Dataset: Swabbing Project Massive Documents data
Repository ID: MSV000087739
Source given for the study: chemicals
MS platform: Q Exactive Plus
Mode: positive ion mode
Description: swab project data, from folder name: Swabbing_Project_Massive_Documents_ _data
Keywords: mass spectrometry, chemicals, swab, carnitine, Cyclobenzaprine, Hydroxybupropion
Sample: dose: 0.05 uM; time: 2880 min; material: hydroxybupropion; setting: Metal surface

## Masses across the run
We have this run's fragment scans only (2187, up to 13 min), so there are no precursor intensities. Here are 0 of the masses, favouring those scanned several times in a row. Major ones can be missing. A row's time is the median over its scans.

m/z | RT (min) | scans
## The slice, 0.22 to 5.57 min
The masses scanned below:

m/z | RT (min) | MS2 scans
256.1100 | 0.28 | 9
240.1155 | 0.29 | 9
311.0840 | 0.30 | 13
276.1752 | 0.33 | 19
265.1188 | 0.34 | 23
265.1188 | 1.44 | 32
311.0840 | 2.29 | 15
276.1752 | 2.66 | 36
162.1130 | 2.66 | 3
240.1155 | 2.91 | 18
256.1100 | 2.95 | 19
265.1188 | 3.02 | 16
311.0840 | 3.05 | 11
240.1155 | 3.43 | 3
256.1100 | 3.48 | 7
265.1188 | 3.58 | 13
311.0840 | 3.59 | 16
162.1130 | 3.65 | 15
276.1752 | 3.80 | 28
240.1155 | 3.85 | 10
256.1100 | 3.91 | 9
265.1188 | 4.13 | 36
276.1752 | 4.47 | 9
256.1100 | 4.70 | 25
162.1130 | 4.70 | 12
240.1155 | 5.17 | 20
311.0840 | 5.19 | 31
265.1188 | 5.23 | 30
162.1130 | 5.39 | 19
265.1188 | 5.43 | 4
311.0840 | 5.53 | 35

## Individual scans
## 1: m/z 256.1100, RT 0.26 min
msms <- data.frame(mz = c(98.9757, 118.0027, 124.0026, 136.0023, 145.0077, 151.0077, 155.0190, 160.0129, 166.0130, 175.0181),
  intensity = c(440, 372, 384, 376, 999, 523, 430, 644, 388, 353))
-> Likely inorganic or metal-containing ion. A better scan would help confirm this. Estimated probability 0.78.

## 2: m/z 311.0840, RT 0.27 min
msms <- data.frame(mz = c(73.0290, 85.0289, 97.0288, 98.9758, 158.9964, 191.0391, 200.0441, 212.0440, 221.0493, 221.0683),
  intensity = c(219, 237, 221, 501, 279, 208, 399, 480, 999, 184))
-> Likely calcium adduct ion: CaC10H23O6S+. Estimated probability 0.70.

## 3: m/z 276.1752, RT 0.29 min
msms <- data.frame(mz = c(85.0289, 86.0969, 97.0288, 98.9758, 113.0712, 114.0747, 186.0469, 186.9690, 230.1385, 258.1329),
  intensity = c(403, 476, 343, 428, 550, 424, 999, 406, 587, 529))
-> Likely inorganic or metal-containing ion. A better scan would help confirm this. Estimated probability 0.78.

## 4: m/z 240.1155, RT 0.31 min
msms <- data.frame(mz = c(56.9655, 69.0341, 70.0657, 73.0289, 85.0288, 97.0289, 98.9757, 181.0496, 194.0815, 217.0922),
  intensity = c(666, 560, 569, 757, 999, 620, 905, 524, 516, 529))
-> Likely metal adduct ion. A better scan would help confirm this. Estimated probability 0.69.

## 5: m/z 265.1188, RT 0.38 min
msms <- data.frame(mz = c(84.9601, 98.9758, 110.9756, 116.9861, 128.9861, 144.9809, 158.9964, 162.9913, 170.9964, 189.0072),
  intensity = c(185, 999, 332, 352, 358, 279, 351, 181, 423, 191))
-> Likely calcium adduct ion: CaC7H21N4O4+. Estimated probability 0.87.

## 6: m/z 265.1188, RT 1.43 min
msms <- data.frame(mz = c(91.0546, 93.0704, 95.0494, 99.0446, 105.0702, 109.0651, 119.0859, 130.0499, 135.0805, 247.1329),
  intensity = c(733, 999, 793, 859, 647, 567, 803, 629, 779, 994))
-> Likely Phenylacetylglutamine, NC(=O)CCC(NC(=O)Cc1ccccc1)C(=O)O (C13H16N2O4, [M+H]+). Estimated probability 0.75. Class: Carboxylic acids and derivatives. A better scan would help confirm this.
Chance of each structure for C13H16N2O4 [M+H]+: Phenylacetylglutamine, NC(=O)CCC(NC(=O)Cc1ccccc1)C(=O)O (0.75); other (0.25)
Fragment ions: 135.0805 = C9H11O+; 130.0499 = C5H8NO3+ (piece *C(CCC(N)=O)C(=O)O); 119.0859 = C9H11+; 109.0651 = C7H9O+; 105.0702 = C8H9+; 99.0446 = C5H7O2+; 95.0494 = C6H7O+; 93.0704 = C7H9+ (piece *Cc1ccccc1); 91.0546 = C7H7+ benzyl/tropylium

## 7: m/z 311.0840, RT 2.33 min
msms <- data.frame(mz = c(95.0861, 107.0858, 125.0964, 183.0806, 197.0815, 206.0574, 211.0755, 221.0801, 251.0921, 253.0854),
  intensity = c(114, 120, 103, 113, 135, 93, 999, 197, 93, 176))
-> Low-mass fragments fit 107.0858 C8H11+, 95.0861 C7H11+. No formula scored well. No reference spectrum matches.

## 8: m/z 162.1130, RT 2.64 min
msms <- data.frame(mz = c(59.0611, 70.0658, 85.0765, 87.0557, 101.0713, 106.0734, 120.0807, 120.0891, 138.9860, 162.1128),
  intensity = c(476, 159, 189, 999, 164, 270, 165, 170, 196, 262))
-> Best ion formula, uncertain: C7H16NO3+. A better scan would help confirm this. Much of the strong signal is not assigned to this ion.

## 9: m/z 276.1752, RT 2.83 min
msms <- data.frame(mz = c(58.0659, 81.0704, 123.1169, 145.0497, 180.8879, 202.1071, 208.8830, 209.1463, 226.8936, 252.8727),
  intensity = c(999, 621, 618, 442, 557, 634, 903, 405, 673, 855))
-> Low-mass fragments fit 123.1169 C9H15+, 81.0704 C6H9+, 58.0659 C3H8N+. No formula scored well. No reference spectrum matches.

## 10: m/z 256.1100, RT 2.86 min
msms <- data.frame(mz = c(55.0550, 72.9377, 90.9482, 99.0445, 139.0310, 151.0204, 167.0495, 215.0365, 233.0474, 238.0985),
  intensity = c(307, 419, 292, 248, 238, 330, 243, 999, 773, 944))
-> Composition C13H19ClNO2+; not identified further. Estimated probability 1.00.
Fragment ions: 238.0985 = C13H17ClNO+ (H2O lost); 167.0495 = C9H10ClN+•; 139.0310 = C8H8Cl+; 99.0445 = C5H7O2+; 55.0550 = C4H7+

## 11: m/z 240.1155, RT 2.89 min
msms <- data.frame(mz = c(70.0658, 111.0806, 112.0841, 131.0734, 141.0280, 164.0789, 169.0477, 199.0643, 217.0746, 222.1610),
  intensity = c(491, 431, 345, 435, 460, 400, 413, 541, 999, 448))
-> Low-mass fragments fit 70.0658 C4H8N+. Often a marker: 70.0658 (proline immonium); isomers are possible. No formula scored well. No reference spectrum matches.

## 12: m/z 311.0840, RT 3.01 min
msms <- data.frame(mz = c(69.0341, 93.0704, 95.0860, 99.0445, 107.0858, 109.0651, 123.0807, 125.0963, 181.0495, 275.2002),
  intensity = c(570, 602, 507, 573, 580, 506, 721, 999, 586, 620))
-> Low-mass fragments fit 107.0858 C8H11+, 95.0860 C7H11+, 93.0704 C7H9+, 69.0341 C4H5O+. No formula scored well. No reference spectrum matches.

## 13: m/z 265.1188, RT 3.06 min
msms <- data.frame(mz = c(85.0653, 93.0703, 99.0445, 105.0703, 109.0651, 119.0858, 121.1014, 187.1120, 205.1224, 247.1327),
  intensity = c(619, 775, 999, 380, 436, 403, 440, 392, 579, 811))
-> Likely Phenylacetylglutamine, NC(=O)CCC(NC(=O)Cc1ccccc1)C(=O)O (C13H16N2O4, [M+H]+). Estimated probability 0.75. Class: Carboxylic acids and derivatives. A better scan would help confirm this.
Chance of each structure for C13H16N2O4 [M+H]+: Phenylacetylglutamine, NC(=O)CCC(NC(=O)Cc1ccccc1)C(=O)O (0.75); other (0.25)
Fragment ions: 121.1014 = C9H13+; 119.0858 = C9H11+; 109.0651 = C7H9O+; 105.0703 = C8H9+; 99.0445 = C5H7O2+; 93.0703 = C7H9+ (piece *Cc1ccccc1); 85.0653 = C5H9O+

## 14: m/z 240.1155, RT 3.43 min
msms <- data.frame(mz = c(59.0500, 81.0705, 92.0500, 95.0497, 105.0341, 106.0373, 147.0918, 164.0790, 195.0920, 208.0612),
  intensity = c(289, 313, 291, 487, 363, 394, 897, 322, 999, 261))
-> Low-mass fragments fit 147.0918 C9H11N2+, 92.0500 C6H6N+, 81.0705 C6H9+, 59.0500 C3H7O+. No formula scored well. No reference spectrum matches.

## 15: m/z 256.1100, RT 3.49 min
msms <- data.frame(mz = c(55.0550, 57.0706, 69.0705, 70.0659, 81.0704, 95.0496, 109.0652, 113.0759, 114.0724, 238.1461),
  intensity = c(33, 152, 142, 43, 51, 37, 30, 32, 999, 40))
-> Low-mass fragments fit 81.0704 C6H9+, 69.0705 C5H9+, 57.0706 C4H9+. No formula scored well. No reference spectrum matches.

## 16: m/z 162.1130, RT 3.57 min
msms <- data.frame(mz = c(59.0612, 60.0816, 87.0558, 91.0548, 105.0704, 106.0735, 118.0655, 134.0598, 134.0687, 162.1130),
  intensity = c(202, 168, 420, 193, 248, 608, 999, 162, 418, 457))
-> Composition C7H16NO3+; not identified further. Much of the strong signal is not assigned to this ion.

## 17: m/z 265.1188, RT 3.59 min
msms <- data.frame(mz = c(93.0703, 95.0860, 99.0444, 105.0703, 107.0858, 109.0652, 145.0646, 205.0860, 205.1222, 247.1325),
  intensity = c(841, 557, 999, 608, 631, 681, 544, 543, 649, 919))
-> Likely Phenylacetylglutamine, NC(=O)CCC(NC(=O)Cc1ccccc1)C(=O)O (C13H16N2O4, [M+H]+). Estimated probability 0.75. Class: Carboxylic acids and derivatives. A better scan would help confirm this.
Chance of each structure for C13H16N2O4 [M+H]+: Phenylacetylglutamine, NC(=O)CCC(NC(=O)Cc1ccccc1)C(=O)O (0.75); other (0.25)
Fragment ions: 205.0860 = C12H13O3+ (CH4N2O lost); 145.0646 = C10H9O+; 109.0652 = C7H9O+; 107.0858 = C8H11+; 105.0703 = C8H9+; 99.0444 = C5H7O2+; 95.0860 = C7H11+; 93.0703 = C7H9+ (piece *Cc1ccccc1)

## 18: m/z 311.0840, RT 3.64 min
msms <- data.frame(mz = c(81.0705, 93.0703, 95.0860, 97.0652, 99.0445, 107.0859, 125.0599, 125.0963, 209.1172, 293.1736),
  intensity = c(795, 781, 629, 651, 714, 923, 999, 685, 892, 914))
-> Likely Sulfadimethoxine, COc1cc(NS(=O)(=O)c2ccc(N)cc2)nc(OC)n1 or a close isomer (C12H14N4O4S, [M+H]+). A better scan would help confirm this. Estimated probability 0.72.
Chance of each structure for C12H14N4O4S [M+H]+: Sulfadimethoxine, COc1cc(NS(=O)(=O)c2ccc(N)cc2)nc(OC)n1 (0.31); Sulfadoxine, COc1ncnc(NS(=O)(=O)c2ccc(N)cc2)c1OC (0.06); sulphamoprine, COc1cc(OC)nc(NS(=O)(=O)c2ccc(N)cc2)n1 (0.05); other (0.58)
Fragment ions: 209.1172 = C10H15N3O2+•; 125.0963 = C8H13O+; 125.0599 = C7H9O2+; 107.0859 = C8H11+; 99.0445 = C5H7O2+; 97.0652 = C6H9O+; 95.0860 = C7H11+; 93.0703 = C7H9+; 81.0705 = C6H9+

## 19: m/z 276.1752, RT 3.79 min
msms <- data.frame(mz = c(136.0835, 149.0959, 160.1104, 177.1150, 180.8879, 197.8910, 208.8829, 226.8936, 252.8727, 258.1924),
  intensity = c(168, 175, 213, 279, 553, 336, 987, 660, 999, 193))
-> No formula scored well. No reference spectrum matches.

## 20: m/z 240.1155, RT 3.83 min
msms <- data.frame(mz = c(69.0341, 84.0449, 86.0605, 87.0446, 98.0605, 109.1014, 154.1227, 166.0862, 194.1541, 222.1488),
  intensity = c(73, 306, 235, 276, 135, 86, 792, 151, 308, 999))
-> Low-mass fragments fit 109.1014 C8H13+, 86.0605 C4H8NO+, 84.0449 C4H6NO+, 69.0341 C4H5O+. Often a marker: 84.0449 (glutamate or glutamine fragment); isomers are possible. No formula scored well. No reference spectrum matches.

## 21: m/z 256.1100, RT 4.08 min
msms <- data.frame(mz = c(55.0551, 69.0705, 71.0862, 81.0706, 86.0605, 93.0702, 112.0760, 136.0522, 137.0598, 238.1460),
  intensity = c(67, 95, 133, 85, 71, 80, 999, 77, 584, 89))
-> Low-mass fragments fit 93.0702 C7H9+, 86.0605 C4H8NO+, 81.0706 C6H9+, 71.0862 C5H11+, 69.0705 C5H9+, 55.0551 C4H7+. Candidate ion formulas, none certain: C13H19ClNO2+ 0.38; C14H14N3O2+ 0.11. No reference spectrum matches.

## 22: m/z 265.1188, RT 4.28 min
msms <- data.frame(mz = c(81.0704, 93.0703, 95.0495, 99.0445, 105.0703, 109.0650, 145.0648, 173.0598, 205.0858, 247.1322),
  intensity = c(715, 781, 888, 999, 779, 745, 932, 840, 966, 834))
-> Best ion formula, uncertain: C13H17N2O4+. Estimated probability 0.60.
Fragment ions: 205.0858 = C12H13O3+ (CH4N2O lost); 173.0598 = C11H9O2+ (C2H8N2O2 lost); 145.0648 = C10H9O+; 109.0650 = C7H9O+; 105.0703 = C8H9+; 99.0445 = C5H7O2+; 95.0495 = C6H7O+; 93.0703 = C7H9+; 81.0704 = C6H9+

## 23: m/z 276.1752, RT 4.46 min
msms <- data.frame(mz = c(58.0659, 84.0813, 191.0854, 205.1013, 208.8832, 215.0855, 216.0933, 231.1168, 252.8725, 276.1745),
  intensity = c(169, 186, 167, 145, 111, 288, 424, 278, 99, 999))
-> [M+H]+ of C20H21N; best candidate, uncertain: cyclobenzaprine, CN(C)CCC=C1c2ccccc2C=Cc2ccccc21. Estimated probability 0.66. Class: Dibenzocycloheptenes.
Chance of each structure for C20H21N [M+H]+: cyclobenzaprine, CN(C)CCC=C1c2ccccc2C=Cc2ccccc21 (0.66); other (0.34)
Fragment ions: 276.1745 = C20H22N+ precursor; 231.1168 = C18H15+ (C2H7N lost); 216.0933 = C17H12+•; 205.1013 = C16H13+ (C4H9N lost); 191.0854 = C15H11+ (C5H11N lost); 84.0813 = C5H10N+; 58.0659 = C3H8N+

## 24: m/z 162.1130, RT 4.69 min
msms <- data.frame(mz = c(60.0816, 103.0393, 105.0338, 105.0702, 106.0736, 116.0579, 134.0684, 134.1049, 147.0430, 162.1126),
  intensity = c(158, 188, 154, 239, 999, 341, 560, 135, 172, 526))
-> Composition C7H16NO3+; not identified further. A better scan would help confirm this. Much of the strong signal is not assigned to this ion.

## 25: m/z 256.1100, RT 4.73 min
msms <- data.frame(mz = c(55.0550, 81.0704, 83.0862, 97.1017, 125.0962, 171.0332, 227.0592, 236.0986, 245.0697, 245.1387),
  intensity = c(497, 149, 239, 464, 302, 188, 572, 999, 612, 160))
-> Best ion formula, uncertain: C13H19ClNO2+. A better scan would help confirm this. Much of the strong signal is not assigned to this ion.

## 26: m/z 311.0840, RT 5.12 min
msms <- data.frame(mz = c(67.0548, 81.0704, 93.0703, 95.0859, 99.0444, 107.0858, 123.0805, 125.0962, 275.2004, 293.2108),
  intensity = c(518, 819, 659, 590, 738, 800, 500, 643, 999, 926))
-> Low-mass fragments fit 107.0858 C8H11+, 95.0859 C7H11+, 93.0703 C7H9+, 81.0704 C6H9+, 67.0548 C5H7+. No formula scored well. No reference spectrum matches.

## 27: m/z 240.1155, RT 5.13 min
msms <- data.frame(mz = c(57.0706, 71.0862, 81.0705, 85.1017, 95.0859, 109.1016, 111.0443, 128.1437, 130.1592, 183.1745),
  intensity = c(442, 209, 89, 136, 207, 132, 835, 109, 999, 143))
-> Best ion formula, uncertain: C13H19ClNO+. A better scan would help confirm this.

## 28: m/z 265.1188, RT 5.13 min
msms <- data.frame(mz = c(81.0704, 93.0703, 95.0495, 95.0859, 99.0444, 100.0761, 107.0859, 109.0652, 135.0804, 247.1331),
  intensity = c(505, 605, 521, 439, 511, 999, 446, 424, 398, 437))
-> Likely Phenylacetylglutamine, NC(=O)CCC(NC(=O)Cc1ccccc1)C(=O)O (C13H16N2O4, [M+H]+). Estimated probability 0.75. Class: Carboxylic acids and derivatives. A better scan would help confirm this.
Chance of each structure for C13H16N2O4 [M+H]+: Phenylacetylglutamine, NC(=O)CCC(NC(=O)Cc1ccccc1)C(=O)O (0.75); other (0.25)
Fragment ions: 135.0804 = C9H11O+; 109.0652 = C7H9O+; 107.0859 = C8H11+; 100.0761 = C5H10NO+; 99.0444 = C5H7O2+; 95.0859 = C7H11+; 95.0495 = C6H7O+; 93.0703 = C7H9+ (piece *Cc1ccccc1); 81.0704 = C6H9+

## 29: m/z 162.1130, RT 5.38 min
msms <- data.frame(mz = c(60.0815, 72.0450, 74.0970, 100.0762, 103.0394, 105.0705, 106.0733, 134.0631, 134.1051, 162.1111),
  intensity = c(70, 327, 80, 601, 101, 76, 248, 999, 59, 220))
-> Composition C7H16NO3+; not identified further.

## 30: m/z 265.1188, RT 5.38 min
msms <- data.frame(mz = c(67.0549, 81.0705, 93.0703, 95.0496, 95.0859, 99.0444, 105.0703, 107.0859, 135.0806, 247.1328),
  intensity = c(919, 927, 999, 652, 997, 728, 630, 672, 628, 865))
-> Best ion formula, uncertain: C13H17N2O4+. A better scan would help confirm this. Estimated probability 0.83.
Chance of each structure for C13H16N2O4 [M+H]+: Phenylacetylglutamine, NC(=O)CCC(NC(=O)Cc1ccccc1)C(=O)O (0.17); other (0.83)
Fragment ions: 135.0806 = C9H11O+; 107.0859 = C8H11+; 105.0703 = C8H9+; 99.0444 = C5H7O2+; 95.0859 = C7H11+; 95.0496 = C6H7O+; 93.0703 = C7H9+; 81.0705 = C6H9+; 67.0549 = C5H7+

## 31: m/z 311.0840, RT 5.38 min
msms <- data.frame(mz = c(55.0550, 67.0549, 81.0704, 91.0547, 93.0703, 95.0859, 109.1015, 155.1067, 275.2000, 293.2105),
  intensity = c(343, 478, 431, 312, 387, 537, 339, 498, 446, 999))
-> Low-mass fragments fit 109.1015 C8H13+, 95.0859 C7H11+, 93.0703 C7H9+, 91.0547 C7H7+, 81.0704 C6H9+, 67.0549 C5H7+, 55.0550 C4H7+. Often a marker: 91.0547 (benzyl or tropylium); isomers are possible. No formula scored well. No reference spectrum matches.

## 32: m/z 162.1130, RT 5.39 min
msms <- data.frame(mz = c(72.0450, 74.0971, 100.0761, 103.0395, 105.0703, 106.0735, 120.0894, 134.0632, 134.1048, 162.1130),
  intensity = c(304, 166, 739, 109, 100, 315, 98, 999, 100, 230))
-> Composition C7H16NO3+; not identified further.

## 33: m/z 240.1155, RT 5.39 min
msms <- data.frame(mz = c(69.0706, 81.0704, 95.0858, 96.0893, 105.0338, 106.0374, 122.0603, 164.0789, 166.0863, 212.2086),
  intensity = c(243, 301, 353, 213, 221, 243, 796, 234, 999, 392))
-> Best ion formula, uncertain: C13H19ClNO+. Estimated probability 0.69. Class: Benzene and substituted derivatives. A better scan would help confirm this.
Fragment ions: 122.0603 = C7H8NO+; 105.0338 = C7H5O+; 95.0858 = C7H11+; 81.0704 = C6H9+; 69.0706 = C5H9+

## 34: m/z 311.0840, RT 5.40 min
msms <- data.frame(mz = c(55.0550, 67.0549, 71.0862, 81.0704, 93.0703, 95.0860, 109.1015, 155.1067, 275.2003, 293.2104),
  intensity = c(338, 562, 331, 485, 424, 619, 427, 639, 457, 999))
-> Low-mass fragments fit 109.1015 C8H13+, 95.0860 C7H11+, 93.0703 C7H9+, 81.0704 C6H9+, 71.0862 C5H11+, 67.0549 C5H7+, 55.0550 C4H7+. No formula scored well. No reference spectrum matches.

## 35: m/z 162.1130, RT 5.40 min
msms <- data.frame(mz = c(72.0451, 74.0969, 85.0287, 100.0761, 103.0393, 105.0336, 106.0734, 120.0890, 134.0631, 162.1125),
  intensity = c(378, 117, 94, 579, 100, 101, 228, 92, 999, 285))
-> Composition C7H16NO3+; not identified further.

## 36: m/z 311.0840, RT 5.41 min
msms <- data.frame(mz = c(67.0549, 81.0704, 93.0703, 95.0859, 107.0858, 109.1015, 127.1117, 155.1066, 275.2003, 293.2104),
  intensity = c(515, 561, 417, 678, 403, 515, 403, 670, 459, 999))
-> Low-mass fragments fit 109.1015 C8H13+, 107.0858 C8H11+, 95.0859 C7H11+, 93.0703 C7H9+, 81.0704 C6H9+, 67.0549 C5H7+. No formula scored well. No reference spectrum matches.

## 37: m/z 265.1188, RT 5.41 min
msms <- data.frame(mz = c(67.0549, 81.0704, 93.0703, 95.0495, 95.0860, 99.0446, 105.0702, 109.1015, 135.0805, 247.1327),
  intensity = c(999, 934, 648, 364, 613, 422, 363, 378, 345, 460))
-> Best ion formula, uncertain: C13H17N2O4+. A better scan would help confirm this. Estimated probability 0.83.
Chance of each structure for C13H16N2O4 [M+H]+: Phenylacetylglutamine, NC(=O)CCC(NC(=O)Cc1ccccc1)C(=O)O (0.17); other (0.83)
Fragment ions: 135.0805 = C9H11O+; 109.1015 = C8H13+; 105.0702 = C8H9+; 99.0446 = C5H7O2+; 95.0860 = C7H11+; 95.0495 = C6H7O+; 93.0703 = C7H9+; 81.0704 = C6H9+; 67.0549 = C5H7+

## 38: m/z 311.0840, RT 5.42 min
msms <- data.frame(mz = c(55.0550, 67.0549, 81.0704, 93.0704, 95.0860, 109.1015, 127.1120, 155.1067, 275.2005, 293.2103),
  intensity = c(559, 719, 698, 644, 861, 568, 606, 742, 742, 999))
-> Low-mass fragments fit 109.1015 C8H13+, 95.0860 C7H11+, 93.0704 C7H9+, 81.0704 C6H9+, 67.0549 C5H7+, 55.0550 C4H7+. No formula scored well. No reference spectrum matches.

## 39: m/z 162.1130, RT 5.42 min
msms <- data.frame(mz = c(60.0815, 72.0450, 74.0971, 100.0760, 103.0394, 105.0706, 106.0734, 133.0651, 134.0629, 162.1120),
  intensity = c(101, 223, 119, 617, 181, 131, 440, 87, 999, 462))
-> Composition C7H16NO3+; not identified further.

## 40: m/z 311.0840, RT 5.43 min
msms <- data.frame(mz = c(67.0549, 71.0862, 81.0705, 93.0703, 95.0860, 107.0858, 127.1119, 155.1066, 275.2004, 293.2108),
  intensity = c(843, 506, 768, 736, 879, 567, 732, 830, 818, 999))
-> Low-mass fragments fit 107.0858 C8H11+, 95.0860 C7H11+, 93.0703 C7H9+, 81.0705 C6H9+, 71.0862 C5H11+, 67.0549 C5H7+. No formula scored well. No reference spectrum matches.

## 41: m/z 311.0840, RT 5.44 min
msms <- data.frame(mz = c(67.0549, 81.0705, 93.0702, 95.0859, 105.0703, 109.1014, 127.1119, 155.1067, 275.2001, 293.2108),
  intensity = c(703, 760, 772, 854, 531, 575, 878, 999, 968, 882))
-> Low-mass fragments fit 109.1014 C8H13+, 105.0703 C8H9+, 95.0859 C7H11+, 93.0702 C7H9+, 81.0705 C6H9+, 67.0549 C5H7+. No formula scored well. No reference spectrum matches.

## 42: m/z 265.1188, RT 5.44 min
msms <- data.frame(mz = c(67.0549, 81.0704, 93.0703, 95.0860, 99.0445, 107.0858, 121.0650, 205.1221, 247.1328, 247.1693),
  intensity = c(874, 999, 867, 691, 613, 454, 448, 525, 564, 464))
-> Best ion formula, uncertain: C13H17N2O4+. A better scan would help confirm this. Estimated probability 0.83.
Chance of each structure for C13H16N2O4 [M+H]+: Phenylacetylglutamine, NC(=O)CCC(NC(=O)Cc1ccccc1)C(=O)O (0.17); other (0.83)
Fragment ions: 121.0650 = C8H9O+; 107.0858 = C8H11+; 99.0445 = C5H7O2+; 95.0860 = C7H11+; 93.0703 = C7H9+; 81.0704 = C6H9+; 67.0549 = C5H7+

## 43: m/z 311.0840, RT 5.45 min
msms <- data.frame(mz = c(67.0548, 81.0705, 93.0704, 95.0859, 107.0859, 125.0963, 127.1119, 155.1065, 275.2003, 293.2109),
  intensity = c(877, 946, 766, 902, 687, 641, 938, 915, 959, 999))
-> Low-mass fragments fit 107.0859 C8H11+, 95.0859 C7H11+, 93.0704 C7H9+, 81.0705 C6H9+, 67.0548 C5H7+. No formula scored well. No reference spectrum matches.

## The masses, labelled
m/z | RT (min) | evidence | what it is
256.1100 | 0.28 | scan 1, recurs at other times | probably an inorganic or metal-containing ion (perhaps background, or a peak's tail)
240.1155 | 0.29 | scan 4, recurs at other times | probably a metal adduct ion (perhaps background, or a peak's tail)
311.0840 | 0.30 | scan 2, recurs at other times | probably a calcium adduct ion (perhaps background, or a peak's tail)
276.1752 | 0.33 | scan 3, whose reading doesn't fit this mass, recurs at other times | unassigned (perhaps background, or a peak's tail)
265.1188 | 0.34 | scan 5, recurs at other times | probably a calcium adduct ion (perhaps background, or a peak's tail)
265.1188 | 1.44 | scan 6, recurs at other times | likely Phenylacetylglutamine, C13H16N2O4 [M+H]+ (perhaps background, or a peak's tail)
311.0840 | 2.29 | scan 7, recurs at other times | unassigned (perhaps background, or a peak's tail)
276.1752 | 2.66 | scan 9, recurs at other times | unassigned (perhaps background, or a peak's tail)
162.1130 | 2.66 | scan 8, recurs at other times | tentatively C7H16NO3+ (the spectrum may be mixed) (perhaps background, or a peak's tail)
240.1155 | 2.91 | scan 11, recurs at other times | unassigned (perhaps background, or a peak's tail)
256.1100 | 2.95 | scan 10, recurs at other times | C13H19ClNO2+ (perhaps background, or a peak's tail)
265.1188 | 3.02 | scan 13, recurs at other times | likely Phenylacetylglutamine, C13H16N2O4 [M+H]+ (perhaps background, or a peak's tail)
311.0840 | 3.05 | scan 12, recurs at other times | unassigned (perhaps background, or a peak's tail)
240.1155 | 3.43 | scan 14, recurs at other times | unassigned (perhaps background, or a peak's tail)
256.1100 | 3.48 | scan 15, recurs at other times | unassigned (perhaps background, or a peak's tail)
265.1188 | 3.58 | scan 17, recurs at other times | likely Phenylacetylglutamine, C13H16N2O4 [M+H]+ (perhaps background, or a peak's tail)
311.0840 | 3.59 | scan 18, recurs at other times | likely Sulfadimethoxine or an isomer, C12H14N4O4S [M+H]+, often an added standard (perhaps background, or a peak's tail)
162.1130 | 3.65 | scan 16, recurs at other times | probably C7H16NO3+ (the spectrum may be mixed) (perhaps background, or a peak's tail)
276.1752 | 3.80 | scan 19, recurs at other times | unassigned (perhaps background, or a peak's tail)
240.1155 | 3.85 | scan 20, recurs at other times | unassigned (perhaps background, or a peak's tail)
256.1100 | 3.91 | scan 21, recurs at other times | unassigned (perhaps background, or a peak's tail)
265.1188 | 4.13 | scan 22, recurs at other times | tentatively C13H17N2O4+ (perhaps background, or a peak's tail)
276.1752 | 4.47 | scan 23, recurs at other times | tentatively cyclobenzaprine, C20H21N [M+H]+ (perhaps background, or a peak's tail)
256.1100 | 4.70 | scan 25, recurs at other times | tentatively C13H19ClNO2+ (the spectrum may be mixed) (perhaps background, or a peak's tail)
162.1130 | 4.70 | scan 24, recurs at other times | probably C7H16NO3+ (the spectrum may be mixed) (perhaps background, or a peak's tail)
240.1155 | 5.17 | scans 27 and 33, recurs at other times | tentatively C13H19ClNO+ (perhaps background, or a peak's tail)
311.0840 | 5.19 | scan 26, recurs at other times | unassigned (perhaps background, or a peak's tail)
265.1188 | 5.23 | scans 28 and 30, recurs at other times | likely Phenylacetylglutamine, C13H16N2O4 [M+H]+ (perhaps background, or a peak's tail)
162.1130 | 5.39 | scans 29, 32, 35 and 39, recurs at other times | probably C7H16NO3+ (perhaps background, or a peak's tail)
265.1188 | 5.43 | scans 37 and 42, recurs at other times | tentatively C13H17N2O4+ (perhaps background, or a peak's tail)
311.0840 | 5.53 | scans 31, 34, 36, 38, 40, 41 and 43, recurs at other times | unassigned (perhaps background, or a peak's tail)